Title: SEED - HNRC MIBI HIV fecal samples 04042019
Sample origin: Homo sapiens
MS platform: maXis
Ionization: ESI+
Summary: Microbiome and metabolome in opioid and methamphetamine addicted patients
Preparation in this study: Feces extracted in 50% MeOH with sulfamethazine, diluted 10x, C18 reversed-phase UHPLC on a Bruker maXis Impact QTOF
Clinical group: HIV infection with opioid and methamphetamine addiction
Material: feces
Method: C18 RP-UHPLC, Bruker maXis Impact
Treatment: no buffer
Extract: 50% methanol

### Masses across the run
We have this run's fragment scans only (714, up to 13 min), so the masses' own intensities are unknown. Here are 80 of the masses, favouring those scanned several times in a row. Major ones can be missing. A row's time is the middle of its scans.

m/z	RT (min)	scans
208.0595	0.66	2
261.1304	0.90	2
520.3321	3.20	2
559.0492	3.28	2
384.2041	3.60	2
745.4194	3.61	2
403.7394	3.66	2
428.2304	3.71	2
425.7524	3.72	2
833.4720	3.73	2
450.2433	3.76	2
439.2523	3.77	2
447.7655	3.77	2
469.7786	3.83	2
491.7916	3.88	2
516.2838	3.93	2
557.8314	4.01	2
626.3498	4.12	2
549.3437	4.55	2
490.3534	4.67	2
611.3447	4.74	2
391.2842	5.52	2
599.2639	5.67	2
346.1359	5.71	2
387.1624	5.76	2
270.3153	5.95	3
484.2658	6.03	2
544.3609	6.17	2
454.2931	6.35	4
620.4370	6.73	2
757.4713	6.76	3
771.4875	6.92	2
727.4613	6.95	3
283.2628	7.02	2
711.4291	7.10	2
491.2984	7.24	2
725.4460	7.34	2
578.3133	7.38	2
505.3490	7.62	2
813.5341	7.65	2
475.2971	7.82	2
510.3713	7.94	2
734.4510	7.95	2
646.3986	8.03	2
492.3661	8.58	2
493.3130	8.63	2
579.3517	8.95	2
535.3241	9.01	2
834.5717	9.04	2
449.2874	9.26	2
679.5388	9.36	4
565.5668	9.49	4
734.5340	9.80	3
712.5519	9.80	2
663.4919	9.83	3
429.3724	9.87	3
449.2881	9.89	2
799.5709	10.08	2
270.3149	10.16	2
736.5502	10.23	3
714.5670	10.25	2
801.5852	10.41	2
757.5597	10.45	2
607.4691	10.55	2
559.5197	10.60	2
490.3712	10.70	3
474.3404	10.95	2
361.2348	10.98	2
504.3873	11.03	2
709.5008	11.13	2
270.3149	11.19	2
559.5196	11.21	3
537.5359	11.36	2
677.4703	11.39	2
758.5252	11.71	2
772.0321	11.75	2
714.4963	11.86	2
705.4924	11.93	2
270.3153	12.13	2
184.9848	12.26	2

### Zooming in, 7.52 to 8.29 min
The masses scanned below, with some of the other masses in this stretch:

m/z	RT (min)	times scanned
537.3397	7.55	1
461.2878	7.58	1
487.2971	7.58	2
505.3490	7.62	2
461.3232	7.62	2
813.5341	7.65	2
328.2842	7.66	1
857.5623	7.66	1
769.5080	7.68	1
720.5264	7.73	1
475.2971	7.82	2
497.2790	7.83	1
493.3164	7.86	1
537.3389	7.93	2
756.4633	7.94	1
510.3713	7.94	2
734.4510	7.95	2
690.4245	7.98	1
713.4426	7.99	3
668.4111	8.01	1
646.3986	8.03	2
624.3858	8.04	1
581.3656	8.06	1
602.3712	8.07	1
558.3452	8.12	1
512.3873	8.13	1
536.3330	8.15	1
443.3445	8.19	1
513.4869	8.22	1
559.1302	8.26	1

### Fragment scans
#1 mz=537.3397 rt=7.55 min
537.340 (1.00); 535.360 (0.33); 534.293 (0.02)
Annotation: Ion formula probably C28H50NaO8+. Another ion of the same compound would help confirm this.

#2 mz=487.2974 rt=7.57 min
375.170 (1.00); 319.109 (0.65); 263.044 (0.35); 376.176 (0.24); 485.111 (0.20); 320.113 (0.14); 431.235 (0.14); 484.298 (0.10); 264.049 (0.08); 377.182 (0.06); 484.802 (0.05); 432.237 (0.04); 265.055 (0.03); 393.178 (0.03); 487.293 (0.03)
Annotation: Ion C29H44O4P+, likely [M+H]+ of C29H43O4P; structure open. Class: Organic phosphoric acids and derivatives. A better scan would help confirm this.
Peak formulas, by exact mass: 319.109 = C17H20O4P+ loss of C12H24 | 375.170 = C21H28O4P+ loss of C8H16 | 431.235 = C25H36O4P+ loss of C4H8 | 487.293 = C29H44O4P+ precursor
Structure candidates for C29H43O4P [M+H]+, most likely first: CC(C)(C)c1cc2c(c(C(C)(C)C)c1)OP(=O)(O)Oc1c(cc(C(C)(C)C)cc1C(C)(C)C)C2 (0.43) | CC(C)(C)c1ccc2c(C(C)(C)C)c1Cc1c(C(C)(C)C)ccc(c1C(C)(C)C)OP(=O)(O)O2 (0.03) | COP1(=O)Oc2c(cc(C(C)(C)C)cc2C(C)(C)C)-c2cc(C(C)(C)C)cc(C(C)(C)C)c2O1 (0.03) | CC(C)(C)c1cc2c(c(C(C)(C)C)c1)Cc1c(cc(C(C)(C)C)cc1C(C)(C)C)OP(=O)(O)O2 (0.03) | something else (0.48)

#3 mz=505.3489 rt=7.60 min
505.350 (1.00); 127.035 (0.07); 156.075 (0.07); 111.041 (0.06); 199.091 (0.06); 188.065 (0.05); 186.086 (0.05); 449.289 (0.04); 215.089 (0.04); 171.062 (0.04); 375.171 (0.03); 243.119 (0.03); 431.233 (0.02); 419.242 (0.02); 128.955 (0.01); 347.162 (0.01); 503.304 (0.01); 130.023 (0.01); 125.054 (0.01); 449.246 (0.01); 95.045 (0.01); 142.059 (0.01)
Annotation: Ion C28H50NaO6+, likely [M+Na]+ of C28H50O6; structure open.
Peak formulas, by exact mass: 111.041 = C4H8NaO2+ | 127.035 = C4H8NaO3+ | 171.062 = C6H12NaO4+ | 215.089 = C8H16NaO5+ | 243.119 = C10H20NaO5+ | 505.350 = C28H50NaO6+ precursor

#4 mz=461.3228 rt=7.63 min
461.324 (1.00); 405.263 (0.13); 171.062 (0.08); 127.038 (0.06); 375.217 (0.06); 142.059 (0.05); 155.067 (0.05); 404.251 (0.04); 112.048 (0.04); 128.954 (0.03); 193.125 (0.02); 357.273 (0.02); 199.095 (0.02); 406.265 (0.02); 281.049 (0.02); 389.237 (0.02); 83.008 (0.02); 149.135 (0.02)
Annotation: Reads as siloxane background ion. A better scan would help confirm this.

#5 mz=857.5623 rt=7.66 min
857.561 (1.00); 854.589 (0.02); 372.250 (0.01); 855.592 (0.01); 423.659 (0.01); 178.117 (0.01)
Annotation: Ion formula probably C44H82NaO14+. Another ion of the same compound would help confirm this.

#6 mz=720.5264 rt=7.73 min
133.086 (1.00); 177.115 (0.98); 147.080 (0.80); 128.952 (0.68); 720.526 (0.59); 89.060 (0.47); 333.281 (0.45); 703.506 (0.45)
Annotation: Ion formula probably C38H74NO11+. Class: Benzene and substituted derivatives. A better scan would help confirm this.
Peak formulas, by exact mass: 147.080 = C10H11O+ | 720.526 = C38H74NO11+ precursor

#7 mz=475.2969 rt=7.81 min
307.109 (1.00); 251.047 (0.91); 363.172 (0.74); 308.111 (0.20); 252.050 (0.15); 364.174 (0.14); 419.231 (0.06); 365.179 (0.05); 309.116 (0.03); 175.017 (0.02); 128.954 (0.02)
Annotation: Ion C28H44O4P+, likely [M+H]+ of C28H43O4P; structure open. Class: Organic phosphoric acids and derivatives.
Peak formulas, by exact mass: 251.047 = C12H12O4P+ | 307.109 = C16H20O4P+ loss of C12H24 | 363.172 = C20H28O4P+ loss of C8H16 | 419.231 = C24H36O4P+ loss of C4H8

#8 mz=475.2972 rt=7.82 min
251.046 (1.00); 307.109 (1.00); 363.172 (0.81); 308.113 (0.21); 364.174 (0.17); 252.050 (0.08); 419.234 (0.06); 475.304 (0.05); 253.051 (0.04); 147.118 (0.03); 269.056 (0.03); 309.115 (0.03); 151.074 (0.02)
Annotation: Ion C28H44O4P+, likely [M+H]+ of C28H43O4P; structure open. Class: Organic phosphoric acids and derivatives.
Peak formulas, by exact mass: 251.046 = C12H12O4P+ | 307.109 = C16H20O4P+ loss of C12H24 | 363.172 = C20H28O4P+ loss of C8H16 | 419.234 = C24H36O4P+ loss of C4H8

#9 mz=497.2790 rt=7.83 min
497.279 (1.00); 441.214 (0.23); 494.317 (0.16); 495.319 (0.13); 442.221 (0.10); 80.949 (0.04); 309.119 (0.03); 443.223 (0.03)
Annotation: Elutes with scan 7, and together they fit one molecule, C28H43O4P, as [M+H]+ there and [M+Na]+ here. Without that clue: Ion formula probably C32H37N2O3+. A better scan would help confirm this.

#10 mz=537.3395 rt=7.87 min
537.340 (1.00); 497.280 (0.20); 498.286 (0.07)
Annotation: Composition C28H50NaO8+; not identified further. Another ion of the same compound would help confirm this.

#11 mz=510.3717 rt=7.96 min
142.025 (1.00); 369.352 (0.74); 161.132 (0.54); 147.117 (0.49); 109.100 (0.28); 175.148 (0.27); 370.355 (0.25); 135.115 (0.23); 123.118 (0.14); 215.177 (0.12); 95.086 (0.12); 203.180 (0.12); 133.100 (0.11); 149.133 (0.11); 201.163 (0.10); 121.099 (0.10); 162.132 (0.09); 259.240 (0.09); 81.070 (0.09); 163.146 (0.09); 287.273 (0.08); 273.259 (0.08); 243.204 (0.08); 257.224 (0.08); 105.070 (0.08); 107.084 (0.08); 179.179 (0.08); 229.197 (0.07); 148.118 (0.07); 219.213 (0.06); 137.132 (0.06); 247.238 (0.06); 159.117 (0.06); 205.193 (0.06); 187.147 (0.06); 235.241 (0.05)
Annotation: [M+H]+ of C29H52NO4P; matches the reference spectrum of CC(C)CCCC(C)C1CCC2C3CC=C4CC(OP(=O)(O)OCCN)CCC4(C)C3CCC12C.
Peak formulas, by exact mass: 81.070 = C6H9+ | 105.070 = C8H9+ | 107.084 = C8H11+ | 109.100 = C8H13+ | 133.100 = C10H13+ | 137.132 = C10H17+ | 142.025 = C2H9NO4P+ | 147.117 = C11H15+ | 149.133 = C11H17+ | 161.132 = C12H17+ | 175.148 = C13H19+ | 179.179 = C13H23+ | 187.147 = C14H19+ | 201.163 = C15H21+ | 257.224 = C19H29+ | 259.240 = C19H31+ | 287.273 = C21H35+

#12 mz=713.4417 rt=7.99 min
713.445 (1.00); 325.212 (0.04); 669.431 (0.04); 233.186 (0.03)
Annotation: Ion formula probably C36H66NaO12+. Another ion of the same compound would help confirm this.
Peak formulas, by exact mass: 233.186 = C14H26NaO+ | 713.445 = C36H66NaO12+ precursor

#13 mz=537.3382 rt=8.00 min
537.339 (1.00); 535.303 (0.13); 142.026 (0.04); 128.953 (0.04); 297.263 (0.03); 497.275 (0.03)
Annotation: Ion formula probably C28H50NaO8+. Another ion of the same compound would help confirm this.

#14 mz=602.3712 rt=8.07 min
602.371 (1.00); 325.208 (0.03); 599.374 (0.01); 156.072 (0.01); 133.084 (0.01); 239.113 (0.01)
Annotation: Ion formula probably C27H56NO13+. A better scan would help confirm this.
Peak formulas, by exact mass: 239.113 = C9H19O7+ | 602.371 = C27H56NO13+ precursor

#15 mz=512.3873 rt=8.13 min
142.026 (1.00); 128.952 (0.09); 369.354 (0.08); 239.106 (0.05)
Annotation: Ion C29H55NO4P+, likely [M+H]+ of C29H54NO4P; structure open. Class: Steroids and steroid derivatives. A better scan would help confirm this.
Peak formulas, by exact mass: 142.026 = C2H9NO4P+
Structure candidates for C29H54NO4P [M+H]+, most likely first: CC(C)CCCC(C)C1CCC2C3CCC4CC(OP(=O)(O)OCCN)CCC4(C)C3CCC12C (in silico) (0.12) | something else (0.88)

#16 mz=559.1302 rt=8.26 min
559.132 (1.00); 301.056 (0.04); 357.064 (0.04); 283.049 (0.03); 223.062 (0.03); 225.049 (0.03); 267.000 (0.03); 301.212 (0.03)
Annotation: Reads as siloxane background ion. A better scan would help confirm this.

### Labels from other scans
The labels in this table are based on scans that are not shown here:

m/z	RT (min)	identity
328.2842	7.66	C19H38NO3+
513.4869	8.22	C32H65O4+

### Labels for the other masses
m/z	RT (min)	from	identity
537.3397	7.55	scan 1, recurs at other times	tentatively C28H50NaO8+ (perhaps background, or a peak's tail)
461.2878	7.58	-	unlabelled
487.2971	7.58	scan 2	probably C29H43O4P [M+H]+
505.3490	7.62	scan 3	probably C28H50O6 [M+Na]+
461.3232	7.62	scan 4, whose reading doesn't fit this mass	unlabelled
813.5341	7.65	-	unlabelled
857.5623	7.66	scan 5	tentatively C44H82NaO14+
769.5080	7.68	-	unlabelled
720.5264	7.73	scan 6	tentatively C38H74NO11+
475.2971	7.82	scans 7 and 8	probably C28H43O4P [M+H]+
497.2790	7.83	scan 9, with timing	tentatively C32H37N2O3+, though it may just be [M+Na]+ of the molecule that gives 475.2971 (C28H43O4P)
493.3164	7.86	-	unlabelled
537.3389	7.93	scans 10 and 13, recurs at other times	probably C28H50NaO8+ (perhaps background, or a peak's tail)
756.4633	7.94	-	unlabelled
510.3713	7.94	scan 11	putatively CC(C)CCCC(C)C1CCC2C3CC=C4CC(OP(=O)(O)OCCN)CCC4(C)C3CCC12C, C29H52NO4P [M+H]+
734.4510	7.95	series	probably an ethoxylated polymer, one of a series with steps of C2H4O
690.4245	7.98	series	probably an ethoxylated polymer, one of a series with steps of C2H4O
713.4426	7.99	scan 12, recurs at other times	tentatively C36H66NaO12+ (perhaps background, or a peak's tail)
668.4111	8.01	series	probably an ethoxylated polymer, one of a series with steps of C2H4O
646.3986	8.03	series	probably an ethoxylated polymer, one of a series with steps of C2H4O
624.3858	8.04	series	probably an ethoxylated polymer, one of a series with steps of C2H4O
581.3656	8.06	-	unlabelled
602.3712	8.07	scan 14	tentatively C27H56NO13+, in a PEG-type series, so probably a contaminant
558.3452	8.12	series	probably an ethoxylated polymer, one of a series with steps of C2H4O
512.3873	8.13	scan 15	probably C29H54NO4P [M+H]+
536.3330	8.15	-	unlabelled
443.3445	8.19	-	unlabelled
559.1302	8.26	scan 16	probably a siloxane background ion